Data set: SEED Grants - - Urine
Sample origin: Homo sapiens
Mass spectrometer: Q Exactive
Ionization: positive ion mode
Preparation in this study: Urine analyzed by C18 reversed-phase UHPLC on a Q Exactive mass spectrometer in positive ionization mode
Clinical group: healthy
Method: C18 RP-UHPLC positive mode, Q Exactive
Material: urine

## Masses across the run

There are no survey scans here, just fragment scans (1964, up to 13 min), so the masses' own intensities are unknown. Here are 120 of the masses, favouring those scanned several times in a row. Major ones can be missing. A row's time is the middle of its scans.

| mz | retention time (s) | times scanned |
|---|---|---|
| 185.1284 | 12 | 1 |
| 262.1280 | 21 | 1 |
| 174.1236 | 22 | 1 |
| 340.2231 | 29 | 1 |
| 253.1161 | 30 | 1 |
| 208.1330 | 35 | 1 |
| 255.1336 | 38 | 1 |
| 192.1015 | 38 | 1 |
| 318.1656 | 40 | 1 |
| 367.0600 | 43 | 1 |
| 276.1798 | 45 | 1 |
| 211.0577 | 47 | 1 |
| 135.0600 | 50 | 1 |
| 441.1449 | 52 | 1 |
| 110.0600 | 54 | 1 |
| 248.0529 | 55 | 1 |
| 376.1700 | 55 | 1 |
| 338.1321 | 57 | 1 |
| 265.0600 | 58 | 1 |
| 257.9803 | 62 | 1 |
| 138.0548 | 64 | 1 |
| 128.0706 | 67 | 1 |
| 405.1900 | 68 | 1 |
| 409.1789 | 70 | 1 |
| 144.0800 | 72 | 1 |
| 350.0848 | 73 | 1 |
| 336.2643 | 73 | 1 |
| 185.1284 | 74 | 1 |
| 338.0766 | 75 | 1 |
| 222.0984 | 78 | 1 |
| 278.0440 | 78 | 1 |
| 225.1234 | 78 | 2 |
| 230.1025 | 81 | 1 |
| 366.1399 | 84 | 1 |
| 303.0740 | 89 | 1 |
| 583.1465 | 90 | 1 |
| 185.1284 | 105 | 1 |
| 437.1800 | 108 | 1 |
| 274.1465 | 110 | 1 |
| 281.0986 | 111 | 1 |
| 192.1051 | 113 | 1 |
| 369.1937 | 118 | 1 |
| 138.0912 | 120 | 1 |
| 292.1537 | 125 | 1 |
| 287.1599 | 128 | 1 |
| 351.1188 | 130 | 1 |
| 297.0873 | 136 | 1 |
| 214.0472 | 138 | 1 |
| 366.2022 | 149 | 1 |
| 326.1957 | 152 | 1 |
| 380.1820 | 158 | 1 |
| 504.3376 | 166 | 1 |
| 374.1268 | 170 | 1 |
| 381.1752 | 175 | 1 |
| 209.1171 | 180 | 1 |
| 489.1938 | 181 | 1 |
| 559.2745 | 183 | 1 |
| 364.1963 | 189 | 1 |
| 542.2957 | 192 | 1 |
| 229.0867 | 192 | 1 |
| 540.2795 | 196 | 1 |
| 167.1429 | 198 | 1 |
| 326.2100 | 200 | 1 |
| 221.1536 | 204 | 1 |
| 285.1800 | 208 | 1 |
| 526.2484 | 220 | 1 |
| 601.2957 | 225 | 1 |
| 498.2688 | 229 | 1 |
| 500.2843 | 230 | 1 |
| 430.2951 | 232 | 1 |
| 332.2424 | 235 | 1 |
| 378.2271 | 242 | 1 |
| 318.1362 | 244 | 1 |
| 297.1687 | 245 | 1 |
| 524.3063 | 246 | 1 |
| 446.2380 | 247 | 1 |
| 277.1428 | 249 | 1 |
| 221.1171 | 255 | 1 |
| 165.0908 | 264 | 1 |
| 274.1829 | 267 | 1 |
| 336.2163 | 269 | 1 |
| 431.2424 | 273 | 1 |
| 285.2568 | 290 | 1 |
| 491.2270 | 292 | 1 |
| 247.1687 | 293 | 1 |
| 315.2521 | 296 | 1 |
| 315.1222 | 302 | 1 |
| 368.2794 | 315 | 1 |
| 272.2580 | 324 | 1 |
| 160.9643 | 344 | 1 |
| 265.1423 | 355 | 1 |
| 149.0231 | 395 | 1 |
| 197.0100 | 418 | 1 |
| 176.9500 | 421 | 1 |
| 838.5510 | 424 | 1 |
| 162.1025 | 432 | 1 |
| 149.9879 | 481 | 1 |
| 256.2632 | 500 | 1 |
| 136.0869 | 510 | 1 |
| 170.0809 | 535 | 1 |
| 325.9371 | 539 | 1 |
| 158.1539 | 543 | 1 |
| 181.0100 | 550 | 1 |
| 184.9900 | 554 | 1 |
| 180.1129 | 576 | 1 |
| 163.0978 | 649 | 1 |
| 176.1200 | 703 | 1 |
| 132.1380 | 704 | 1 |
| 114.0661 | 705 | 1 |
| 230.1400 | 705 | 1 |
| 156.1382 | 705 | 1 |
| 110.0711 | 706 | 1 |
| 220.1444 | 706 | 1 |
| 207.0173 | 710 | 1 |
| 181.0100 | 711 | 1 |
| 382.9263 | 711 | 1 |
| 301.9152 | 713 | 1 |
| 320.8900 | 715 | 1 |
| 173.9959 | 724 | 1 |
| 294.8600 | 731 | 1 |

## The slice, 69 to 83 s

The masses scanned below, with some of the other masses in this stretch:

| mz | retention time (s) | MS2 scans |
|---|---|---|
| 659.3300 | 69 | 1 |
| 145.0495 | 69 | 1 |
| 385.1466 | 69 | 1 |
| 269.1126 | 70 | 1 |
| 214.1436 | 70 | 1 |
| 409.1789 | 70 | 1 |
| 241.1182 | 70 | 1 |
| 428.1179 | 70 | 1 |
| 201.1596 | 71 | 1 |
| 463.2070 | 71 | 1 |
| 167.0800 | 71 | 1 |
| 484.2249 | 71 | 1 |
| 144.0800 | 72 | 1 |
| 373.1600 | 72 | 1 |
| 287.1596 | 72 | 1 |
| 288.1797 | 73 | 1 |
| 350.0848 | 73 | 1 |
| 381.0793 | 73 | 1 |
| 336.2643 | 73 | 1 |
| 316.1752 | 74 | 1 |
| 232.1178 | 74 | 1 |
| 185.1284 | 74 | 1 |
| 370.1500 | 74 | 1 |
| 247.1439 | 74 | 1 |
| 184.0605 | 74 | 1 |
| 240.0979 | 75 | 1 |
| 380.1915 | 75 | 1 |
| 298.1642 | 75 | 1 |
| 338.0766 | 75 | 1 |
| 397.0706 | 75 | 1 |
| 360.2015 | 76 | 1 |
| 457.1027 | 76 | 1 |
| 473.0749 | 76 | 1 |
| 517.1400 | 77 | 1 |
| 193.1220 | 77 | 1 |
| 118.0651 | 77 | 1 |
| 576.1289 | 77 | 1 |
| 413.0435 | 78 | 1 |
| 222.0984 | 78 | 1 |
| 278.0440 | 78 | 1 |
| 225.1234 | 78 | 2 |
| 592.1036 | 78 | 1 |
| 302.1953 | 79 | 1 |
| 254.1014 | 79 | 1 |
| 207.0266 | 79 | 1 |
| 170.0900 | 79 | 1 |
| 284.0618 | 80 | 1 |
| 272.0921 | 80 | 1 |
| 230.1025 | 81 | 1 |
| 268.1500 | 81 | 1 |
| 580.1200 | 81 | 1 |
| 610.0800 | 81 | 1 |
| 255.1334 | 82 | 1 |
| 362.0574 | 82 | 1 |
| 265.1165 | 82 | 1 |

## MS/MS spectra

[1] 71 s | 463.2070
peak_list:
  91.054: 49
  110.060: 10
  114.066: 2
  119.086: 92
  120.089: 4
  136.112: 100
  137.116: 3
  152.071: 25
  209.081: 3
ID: Ion formula probably C23H31N2O8+.
Peak assignments:
  91.054 C7H7+
  110.060 C6H8NO+
  119.086 C9H11+
  136.112 C9H14N+
  152.071 C8H10NO2+
Chance of each structure for C23H30N2O8 [M+H]+:
  46% C=CC(CCC=CCC(NC(=O)OC(C)(C)C)C(=O)OC)OC(=O)c1ccc([N+](=O)[O-])cc1
  54% none of these

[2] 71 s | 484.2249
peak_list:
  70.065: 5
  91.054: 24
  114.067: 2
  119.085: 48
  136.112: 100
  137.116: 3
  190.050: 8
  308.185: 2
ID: Low-mass fragments fit 136.112 C9H14N+, 119.085 C9H11+, 91.054 C7H7+, 70.065 C4H8N+. Ranked ion formulas (unconfirmed): C20H35N3NaO9+, score 0.10. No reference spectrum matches.

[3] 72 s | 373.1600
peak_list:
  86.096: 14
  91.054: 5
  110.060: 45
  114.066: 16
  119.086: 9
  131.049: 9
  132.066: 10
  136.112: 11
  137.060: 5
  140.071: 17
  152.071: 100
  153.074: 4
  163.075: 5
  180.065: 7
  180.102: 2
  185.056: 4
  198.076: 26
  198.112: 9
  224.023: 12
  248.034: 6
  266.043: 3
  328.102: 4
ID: Low-mass fragments fit 152.071 C8H10NO2+, 140.071 C7H10NO2+, 136.112 C9H14N+, 132.066 C5H10NO3+, 119.086 C9H11+, 114.066 C4H8N3O+, 110.060 C6H8NO+, 91.054 C7H7+, 86.096 C5H12N+. Ranked ion formulas (unconfirmed): C16H25N2O8+, score 0.38. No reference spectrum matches.

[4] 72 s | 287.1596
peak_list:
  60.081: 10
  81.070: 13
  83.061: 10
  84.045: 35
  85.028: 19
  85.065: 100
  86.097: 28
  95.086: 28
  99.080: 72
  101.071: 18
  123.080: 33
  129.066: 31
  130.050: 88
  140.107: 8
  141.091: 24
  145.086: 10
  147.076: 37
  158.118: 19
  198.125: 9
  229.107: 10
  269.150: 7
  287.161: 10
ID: C13H23N2O5+; most likely C13H22N2O5 as [M+H]+. No structure assigned. Likely class: Carboxylic acids and derivatives.
Peak assignments:
  60.081 C3H10N+
  81.070 C6H9+
  83.061 C4H7N2+
  84.045 C4H6NO+
  85.028 C4H5O2+
  85.065 C5H9O+
  86.097 C5H12N+
  95.086 C7H11+
  99.080 C6H11O+
  101.071 C4H9N2O+
  123.080 C8H11O+
  129.066 C5H9N2O2+
  130.050 C5H8NO3+
  140.107 C8H14NO+
  141.091 C8H13O2+
  145.086 C7H13O3+
  147.076 C5H11N2O3+
  158.118 C8H16NO2+
  229.107 C11H17O5+ loss of C2H6N2
  269.150 C13H21N2O4+ loss of H2O
  287.161 precursor

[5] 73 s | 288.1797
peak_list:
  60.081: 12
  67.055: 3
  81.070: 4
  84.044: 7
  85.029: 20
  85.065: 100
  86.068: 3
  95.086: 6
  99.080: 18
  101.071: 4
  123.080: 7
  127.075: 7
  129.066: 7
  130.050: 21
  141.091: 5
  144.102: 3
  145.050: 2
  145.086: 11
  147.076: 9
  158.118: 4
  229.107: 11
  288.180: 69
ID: C14H26NO5+; most likely C14H25NO5 as [M+H]+. No structure assigned.
Peak assignments:
  60.081 C3H10N+
  84.044 C4H6NO+
  85.029 C4H5O2+
  85.065 C5H9O+
  95.086 C7H11+
  99.080 C6H11O+
  123.080 C8H11O+
  127.075 C7H11O2+
  130.050 C5H8NO3+
  141.091 C8H13O2+
  145.086 C7H13O3+
  158.118 C8H16NO2+
  229.107 C11H17O5+ loss of C3H9N
  288.180 precursor
Chance of each structure for C14H25NO5 [M+H]+:
  9% C[N+](C)(C)CC(CC(=O)[O-])OC(=O)CC1CCCCO1 (in silico)
  91% none of these

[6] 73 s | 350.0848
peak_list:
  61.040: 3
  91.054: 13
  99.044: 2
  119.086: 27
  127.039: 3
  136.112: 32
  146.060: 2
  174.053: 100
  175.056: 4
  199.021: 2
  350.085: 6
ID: [M+Na]+ of C14H17NO8; probably Acetaminophen glucuronide, CC(=O)Nc1ccc(OC2OC(C(=O)O)C(O)C(O)C2O)cc1 or a near isomer.
Peak assignments:
  91.054 C7H7+
  119.086 C9H11+
  136.112 C9H14N+
  174.053 C8H9NNaO2+
  350.085 precursor
Chance of each structure for C14H17NO8 [M+Na]+:
  42% Acetaminophen glucuronide, CC(=O)Nc1ccc(OC2OC(C(=O)O)C(O)C(O)C2O)cc1
  58% none of these

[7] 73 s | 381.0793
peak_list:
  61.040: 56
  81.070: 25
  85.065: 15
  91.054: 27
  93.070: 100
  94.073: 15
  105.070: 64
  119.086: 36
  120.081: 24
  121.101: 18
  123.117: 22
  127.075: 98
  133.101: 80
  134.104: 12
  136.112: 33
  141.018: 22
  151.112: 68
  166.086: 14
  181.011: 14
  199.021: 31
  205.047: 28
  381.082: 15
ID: Mass differences fit C6H8O6 to 205.047. Low-mass fragments fit 151.112 C10H15O+, 136.112 C9H14N+, 133.101 C10H13+, 127.075 C7H11O2+, 123.117 C9H15+, 121.101 C9H13+, 120.081 C8H10N+, 119.086 C9H11+, 105.070 C8H9+, 93.070 C7H9+, 91.054 C7H7+, 85.065 C5H9O+, 81.070 C6H9+. Ranked ion formulas (unconfirmed): C18H16ClF2N2O3+, score 0.18. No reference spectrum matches.

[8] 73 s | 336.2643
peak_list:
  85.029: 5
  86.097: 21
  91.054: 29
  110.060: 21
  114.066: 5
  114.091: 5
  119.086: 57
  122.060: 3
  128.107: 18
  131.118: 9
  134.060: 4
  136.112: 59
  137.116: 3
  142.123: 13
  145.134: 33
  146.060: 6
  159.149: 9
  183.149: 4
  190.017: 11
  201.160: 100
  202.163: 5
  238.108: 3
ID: Ranked ion formulas (unconfirmed): C19H34N3O2+, score 0.57. Assuming C19H34N3O2+: peaks explained: 201.160 C10H21N2O2+, 159.149 C8H19N2O+, 146.060 C9H8NO+, 145.134 C7H17N2O+, 142.123 C8H16NO+, 136.112 C9H14N+, 131.118 C6H15N2O+, 128.107 C7H14NO+, 119.086 C9H11+, 114.091 C6H12NO+, 114.066 C4H8N3O+, 110.060 C6H8NO+, 91.054 C7H7+, 86.097 C5H12N+, 85.029 C4H5O2+. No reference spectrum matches.

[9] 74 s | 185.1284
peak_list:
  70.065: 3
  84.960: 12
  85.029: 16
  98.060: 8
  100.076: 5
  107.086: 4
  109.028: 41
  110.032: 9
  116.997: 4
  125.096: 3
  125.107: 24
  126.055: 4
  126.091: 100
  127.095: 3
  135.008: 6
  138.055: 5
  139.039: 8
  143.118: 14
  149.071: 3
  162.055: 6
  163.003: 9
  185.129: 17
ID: Tentatively N-[3-(2-oxopyrrolidin-1-yl)propyl]acetamide, CC(=O)NCCCN1CCCC1=O (C9H16N2O2, [M+H]+).
Peak assignments:
  85.029 C4H5O2+
  98.060 C5H8NO+ loss of C4H9NO
  100.076 C5H10NO+ loss of C4H7NO
  125.107 C7H13N2+ loss of C2H4O2
  126.091 C7H12NO+ loss of C2H5NO
  143.118 C7H15N2O+ loss of C2H2O
  185.129 precursor
Chance of each structure for C9H16N2O2 [M+H]+:
  50% N-[3-(2-oxopyrrolidin-1-yl)propyl]acetamide, CC(=O)NCCCN1CCCC1=O
  50% none of these

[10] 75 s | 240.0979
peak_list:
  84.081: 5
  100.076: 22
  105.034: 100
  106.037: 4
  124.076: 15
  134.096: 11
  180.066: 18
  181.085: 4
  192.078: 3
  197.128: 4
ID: Ion formula C10H14N3O4+; adduct and structure open. This scan alone may not settle the call.
Peak assignments:
  84.081 C5H10N+
  100.076 C5H10NO+
  105.034 C7H5O+
  124.076 C7H10NO+
  134.096 C9H12N+
  180.066 C9H10NO3+ loss of CH4N2O

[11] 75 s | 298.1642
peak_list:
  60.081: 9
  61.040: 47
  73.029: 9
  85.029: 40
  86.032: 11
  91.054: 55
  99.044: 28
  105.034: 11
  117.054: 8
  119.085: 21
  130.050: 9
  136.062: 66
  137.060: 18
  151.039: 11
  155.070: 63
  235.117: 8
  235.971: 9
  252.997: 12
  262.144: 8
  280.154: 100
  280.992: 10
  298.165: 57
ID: C15H24NO5+; most likely C15H23NO5 as [M+H]+. No structure assigned.
Peak assignments:
  60.081 C3H10N+
  73.029 C3H5O2+
  85.029 C4H5O2+
  91.054 C7H7+
  99.044 C5H7O2+
  105.034 C7H5O+
  117.054 C5H9O3+
  119.085 C9H11+
  130.050 C5H8NO3+
  137.060 C8H9O2+
  151.039 C8H7O3+
  155.070 C8H11O3+
  262.144 C15H20NO3+ loss of 2 H2O
  280.154 C15H22NO4+ loss of H2O
  298.165 precursor

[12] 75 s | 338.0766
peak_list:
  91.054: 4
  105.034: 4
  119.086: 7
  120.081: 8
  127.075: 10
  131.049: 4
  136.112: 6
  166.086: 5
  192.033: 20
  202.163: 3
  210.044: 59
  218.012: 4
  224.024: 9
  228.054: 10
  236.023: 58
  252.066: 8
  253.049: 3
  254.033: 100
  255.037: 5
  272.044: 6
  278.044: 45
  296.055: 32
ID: Low-mass fragments fit 136.112 C9H14N+, 127.075 C7H11O2+, 120.081 C8H10N+, 119.086 C9H11+. Formula: undetermined. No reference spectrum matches.

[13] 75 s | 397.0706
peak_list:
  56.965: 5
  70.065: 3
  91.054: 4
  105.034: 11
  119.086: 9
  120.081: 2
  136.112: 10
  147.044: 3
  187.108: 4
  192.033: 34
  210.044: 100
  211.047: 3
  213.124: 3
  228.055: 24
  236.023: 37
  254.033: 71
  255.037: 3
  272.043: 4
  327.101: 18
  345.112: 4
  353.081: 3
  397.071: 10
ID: Low-mass fragments fit 136.112 C9H14N+, 119.086 C9H11+. Formula: undetermined. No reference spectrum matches.

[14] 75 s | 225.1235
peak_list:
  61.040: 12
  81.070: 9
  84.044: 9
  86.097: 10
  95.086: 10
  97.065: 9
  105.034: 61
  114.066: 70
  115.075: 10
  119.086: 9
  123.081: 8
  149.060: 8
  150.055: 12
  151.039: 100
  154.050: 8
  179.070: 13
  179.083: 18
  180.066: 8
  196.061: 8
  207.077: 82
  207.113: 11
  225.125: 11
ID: Ion formula probably C11H17N2O3+.
Peak assignments:
  81.070 C6H9+
  84.044 C4H6NO+
  86.097 C5H12N+
  95.086 C7H11+
  97.065 C6H9O+
  105.034 C7H5O+
  115.075 C6H11O2+
  119.086 C9H11+
  123.081 C8H11O+
  149.060 C9H9O2+ loss of C2H8N2O
  150.055 C8H8NO2+ loss of C3H9NO
  151.039 C8H7O3+ loss of C3H10N2
  154.050 C7H8NO3+ loss of C4H9N
  179.070 C10H11O3+ loss of CH6N2
  180.066 C9H10NO3+ loss of C2H7N
  207.113 C11H15N2O2+ loss of H2O
  225.125 precursor
Chance of each structure for C11H16N2O3 [M+H]+:
  22% Butalbital, C=CCC1(CC(C)C)C(=O)NC(=O)NC1=O
  18% Vinbarbital, CCC=C(C)C1(CC)C(=O)NC(=O)NC1=O
  4% Talbutal, C=CCC1(C(C)CC)C(=O)NC(=O)NC1=O
  4% 5-Allyl-5-butylbarbituric acid, C=CCC1(CCCC)C(=O)NC(=O)NC1=O
  52% none of these

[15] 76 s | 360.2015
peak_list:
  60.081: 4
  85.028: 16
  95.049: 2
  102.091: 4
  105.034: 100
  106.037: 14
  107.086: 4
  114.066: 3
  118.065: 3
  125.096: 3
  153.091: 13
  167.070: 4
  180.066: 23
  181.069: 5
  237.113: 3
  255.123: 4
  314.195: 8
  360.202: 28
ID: C17H30NO7+; most likely C17H29NO7 as [M+H]+. No structure assigned. This scan alone may not settle the call.
Peak assignments:
  85.028 C4H5O2+
  102.091 C5H12NO+
  105.034 C7H5O+
  153.091 C9H13O2+
  180.066 C9H10NO3+
  255.123 C13H19O5+
  314.195 C16H28NO5+ loss of CH2O2
  360.202 precursor
Chance of each structure for C17H29NO7 [M+H]+:
  11% CC1(C)CC(OC(=O)CC(CC(=O)O)C(=O)O)CC(C)(C)N1CCO (in silico)
  89% none of these

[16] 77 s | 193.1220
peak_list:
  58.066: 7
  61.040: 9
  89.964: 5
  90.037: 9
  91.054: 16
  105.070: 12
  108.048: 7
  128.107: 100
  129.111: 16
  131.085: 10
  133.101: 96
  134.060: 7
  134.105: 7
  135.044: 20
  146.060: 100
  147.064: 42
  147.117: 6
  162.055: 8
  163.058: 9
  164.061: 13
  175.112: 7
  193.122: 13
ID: C12H17O2+; most likely C12H16O2 as [M+H]+. No structure assigned. Much of the strong signal is not assigned to this ion.

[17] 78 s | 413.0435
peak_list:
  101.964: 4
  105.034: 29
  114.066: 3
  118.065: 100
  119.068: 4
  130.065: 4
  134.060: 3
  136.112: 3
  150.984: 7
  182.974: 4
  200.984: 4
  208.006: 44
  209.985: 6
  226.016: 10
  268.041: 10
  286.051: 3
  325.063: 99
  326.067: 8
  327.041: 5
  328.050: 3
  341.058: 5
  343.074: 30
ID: Likely iron adduct ion: FeC18H17N2O6+.

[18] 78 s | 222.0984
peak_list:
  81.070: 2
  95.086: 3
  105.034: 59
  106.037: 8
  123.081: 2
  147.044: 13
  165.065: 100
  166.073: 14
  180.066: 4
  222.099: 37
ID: Ion formula C9H12N5O2+; adduct and structure open. Likely class: Pteridines and derivatives.
Peak assignments:
  165.065 C6H7N5O+•
  166.073 C6H8N5O+ loss of C3H4O
  222.099 precursor

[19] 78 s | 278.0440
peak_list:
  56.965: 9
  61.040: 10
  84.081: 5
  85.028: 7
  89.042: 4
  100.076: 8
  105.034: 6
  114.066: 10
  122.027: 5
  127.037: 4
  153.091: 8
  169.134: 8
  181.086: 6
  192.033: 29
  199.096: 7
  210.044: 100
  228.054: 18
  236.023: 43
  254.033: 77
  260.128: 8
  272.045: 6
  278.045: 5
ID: Low-mass fragments fit 100.076 C5H10NO+, 85.028 C4H5O2+, 84.081 C5H10N+. Formula: undetermined. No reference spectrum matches.

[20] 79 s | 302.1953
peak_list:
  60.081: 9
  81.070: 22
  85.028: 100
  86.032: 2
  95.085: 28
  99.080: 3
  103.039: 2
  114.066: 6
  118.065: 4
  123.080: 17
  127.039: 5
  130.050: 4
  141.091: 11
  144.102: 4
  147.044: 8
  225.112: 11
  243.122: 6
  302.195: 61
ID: acylcarnitine; CAR 8:1;O; C15H27NO5; [M+H]+.
Peak assignments:
  60.081 C3H10N+
  81.070 C6H9+
  85.028 C4H5O2+
  95.085 C7H11+
  123.080 C8H11O+
  127.039 C6H7O3+
  141.091 C8H13O2+
  144.102 C7H14NO2+
  147.044 C9H7O2+
  225.112 C12H17O4+
  243.122 C12H19O5+ loss of C3H9N
  302.195 precursor

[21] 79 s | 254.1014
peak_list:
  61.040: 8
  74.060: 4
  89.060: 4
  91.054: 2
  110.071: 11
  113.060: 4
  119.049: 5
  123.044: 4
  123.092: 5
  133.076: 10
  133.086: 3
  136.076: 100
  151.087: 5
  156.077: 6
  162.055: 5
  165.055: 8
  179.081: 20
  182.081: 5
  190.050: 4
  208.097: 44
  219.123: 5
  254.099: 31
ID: C12H16NO5+; most likely C12H15NO5 as [M+H]+. No structure assigned. Likely class: Carboxylic acids and derivatives.
Peak assignments:
  113.060 C6H9O2+
  119.049 C8H7O+
  123.044 C7H7O2+
  136.076 C8H10NO+
  162.055 C9H8NO2+ loss of C3H8O3
  165.055 C9H9O3+ loss of C3H7NO2
  182.081 C9H12NO3+ loss of C3H4O2
  190.050 C10H8NO3+
  208.097 C11H14NO3+ loss of CH2O2
Chance of each structure for C12H15NO5 [M+H]+:
  19% N-Lactoyl-tyrosine (N-Lac-Tyr), CC(O)C(=O)NC(Cc1ccc(O)cc1)C(=O)O
  81% none of these

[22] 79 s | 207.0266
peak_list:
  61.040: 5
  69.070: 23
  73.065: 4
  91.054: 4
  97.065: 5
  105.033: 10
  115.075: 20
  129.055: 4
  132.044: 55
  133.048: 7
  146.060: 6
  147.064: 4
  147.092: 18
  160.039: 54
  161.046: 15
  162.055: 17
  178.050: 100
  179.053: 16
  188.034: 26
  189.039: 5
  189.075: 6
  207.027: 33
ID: Formula: undetermined. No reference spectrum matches.

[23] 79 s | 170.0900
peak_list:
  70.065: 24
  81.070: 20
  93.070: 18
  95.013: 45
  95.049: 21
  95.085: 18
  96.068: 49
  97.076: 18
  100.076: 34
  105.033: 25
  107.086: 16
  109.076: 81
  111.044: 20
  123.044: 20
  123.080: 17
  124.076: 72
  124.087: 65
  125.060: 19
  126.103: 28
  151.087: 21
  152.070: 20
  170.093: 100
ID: Low-mass fragments fit 100.076 C5H10NO+, 70.065 C4H8N+. Formula: undetermined. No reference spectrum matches.

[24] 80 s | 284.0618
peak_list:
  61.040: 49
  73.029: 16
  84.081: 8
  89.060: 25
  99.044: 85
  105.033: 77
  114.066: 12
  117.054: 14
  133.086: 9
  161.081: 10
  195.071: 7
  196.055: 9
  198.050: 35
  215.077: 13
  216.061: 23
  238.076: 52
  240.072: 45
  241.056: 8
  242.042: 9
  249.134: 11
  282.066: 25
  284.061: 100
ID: Mass differences fit CO2 to 240.072. Low-mass fragments fit 114.066 C4H8N3O+, 73.029 C3H5O2+. Formula: undetermined. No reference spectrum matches.

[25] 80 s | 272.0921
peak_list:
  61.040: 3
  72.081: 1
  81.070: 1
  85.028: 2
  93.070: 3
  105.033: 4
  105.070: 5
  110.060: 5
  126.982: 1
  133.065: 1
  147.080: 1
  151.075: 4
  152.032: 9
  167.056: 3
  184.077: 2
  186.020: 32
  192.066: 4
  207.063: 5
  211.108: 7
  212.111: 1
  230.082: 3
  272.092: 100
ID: C10H19NNaO4S+; most likely C10H19NO4S as [M+Na]+. No structure assigned. Likely class: Carboxylic acids and derivatives.
Peak assignments:
  72.081 C4H10N+
  81.070 C6H9+
  85.028 C4H5O2+
  93.070 C7H9+
  105.033 C7H5O+
  105.070 C8H9+
  110.060 C6H8NO+
  147.080 C10H11O+
  151.075 C9H11O2+
  152.032 C5H7NNaO3+
  184.077 C7H15NNaOS+ loss of C3H4O3
  186.020 C5H9NNaO3S+ loss of C5H10O
  230.082 C8H17NNaO3S+ loss of C2H2O
  272.092 precursor
Chance of each structure for C10H19NO4S [M+Na]+:
  38% N-acetylfelinine*, CC(=O)NC(CSC(C)(C)CCO)C(=O)O
  62% none of these

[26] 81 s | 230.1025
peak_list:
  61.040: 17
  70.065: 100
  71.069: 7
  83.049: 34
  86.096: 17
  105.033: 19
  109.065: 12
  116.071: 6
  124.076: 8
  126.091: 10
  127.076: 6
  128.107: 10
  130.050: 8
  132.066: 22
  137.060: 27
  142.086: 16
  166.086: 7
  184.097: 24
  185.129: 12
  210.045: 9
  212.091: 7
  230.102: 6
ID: C10H16NO5+; most likely C10H15NO5 as [M+H]+. No structure assigned.
Peak assignments:
  70.065 C4H8N+
  83.049 C5H7O+
  86.096 C5H12N+
  105.033 C7H5O+
  109.065 C7H9O+
  116.071 C5H10NO2+
  124.076 C7H10NO+
  126.091 C7H12NO+
  127.076 C7H11O2+
  128.107 C7H14NO+
  130.050 C5H8NO3+
  132.066 C5H10NO3+ loss of C5H6O2
  137.060 C8H9O2+ loss of C2H7NO3
  142.086 C7H12NO2+ loss of C3H4O3
  166.086 C9H12NO2+ loss of CH2O2 + H2O
  184.097 C9H14NO3+ loss of CH2O2
  212.091 C10H14NO4+ loss of H2O
  230.102 precursor

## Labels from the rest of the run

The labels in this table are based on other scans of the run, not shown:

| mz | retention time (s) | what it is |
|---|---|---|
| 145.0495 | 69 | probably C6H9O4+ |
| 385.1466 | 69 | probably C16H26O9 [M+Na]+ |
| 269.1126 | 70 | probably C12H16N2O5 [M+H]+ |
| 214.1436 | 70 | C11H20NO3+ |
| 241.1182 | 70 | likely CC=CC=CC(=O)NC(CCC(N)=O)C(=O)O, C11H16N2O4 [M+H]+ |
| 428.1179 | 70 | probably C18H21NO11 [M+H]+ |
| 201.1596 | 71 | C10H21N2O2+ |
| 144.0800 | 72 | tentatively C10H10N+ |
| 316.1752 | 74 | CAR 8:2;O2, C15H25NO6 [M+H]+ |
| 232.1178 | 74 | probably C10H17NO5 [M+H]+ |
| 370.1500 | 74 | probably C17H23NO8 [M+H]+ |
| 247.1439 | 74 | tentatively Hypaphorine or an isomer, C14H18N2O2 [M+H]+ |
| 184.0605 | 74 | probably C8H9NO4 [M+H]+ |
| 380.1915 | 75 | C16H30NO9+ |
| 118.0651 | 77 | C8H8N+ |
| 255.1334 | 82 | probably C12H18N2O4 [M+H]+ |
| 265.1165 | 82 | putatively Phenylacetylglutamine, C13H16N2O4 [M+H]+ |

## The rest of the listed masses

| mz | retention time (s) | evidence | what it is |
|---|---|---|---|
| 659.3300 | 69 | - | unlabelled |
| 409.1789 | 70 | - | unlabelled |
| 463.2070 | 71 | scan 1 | tentatively C23H31N2O8+ |
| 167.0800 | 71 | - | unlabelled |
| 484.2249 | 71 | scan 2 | unlabelled |
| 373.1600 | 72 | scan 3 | unlabelled |
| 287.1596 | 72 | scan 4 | probably C13H22N2O5 [M+H]+ |
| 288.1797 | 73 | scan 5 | probably C14H25NO5 [M+H]+ |
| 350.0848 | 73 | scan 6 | likely Acetaminophen glucuronide or an isomer, C14H17NO8 [M+Na]+ |
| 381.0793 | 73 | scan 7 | unlabelled |
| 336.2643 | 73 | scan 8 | unlabelled |
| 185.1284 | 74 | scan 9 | tentatively N-[3-(2-oxopyrrolidin-1-yl)propyl]acetamide, C9H16N2O2 [M+H]+ |
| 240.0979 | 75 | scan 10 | probably C10H14N3O4+ |
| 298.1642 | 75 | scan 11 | probably C15H23NO5 [M+H]+ |
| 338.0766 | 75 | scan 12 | unlabelled |
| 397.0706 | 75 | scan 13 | unlabelled |
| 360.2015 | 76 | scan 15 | probably C17H29NO7 [M+H]+ |
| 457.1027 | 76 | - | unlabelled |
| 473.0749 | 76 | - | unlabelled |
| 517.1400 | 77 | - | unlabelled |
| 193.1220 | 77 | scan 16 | probably C12H16O2 [M+H]+ (the spectrum may be mixed) |
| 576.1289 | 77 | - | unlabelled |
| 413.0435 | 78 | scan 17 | probably an iron adduct ion |
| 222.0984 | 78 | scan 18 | C9H12N5O2+ |
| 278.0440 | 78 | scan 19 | unlabelled |
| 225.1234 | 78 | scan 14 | tentatively C11H17N2O3+ |
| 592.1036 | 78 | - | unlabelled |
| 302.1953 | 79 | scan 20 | CAR 8:1;O, C15H27NO5 [M+H]+ |
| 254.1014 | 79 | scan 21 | probably C12H15NO5 [M+H]+ |
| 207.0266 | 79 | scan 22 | unlabelled |
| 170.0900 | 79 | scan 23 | unlabelled |
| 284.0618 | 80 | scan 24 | unlabelled |
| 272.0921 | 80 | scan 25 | probably C10H19NO4S [M+Na]+ |
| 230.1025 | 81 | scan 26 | probably C10H15NO5 [M+H]+ |
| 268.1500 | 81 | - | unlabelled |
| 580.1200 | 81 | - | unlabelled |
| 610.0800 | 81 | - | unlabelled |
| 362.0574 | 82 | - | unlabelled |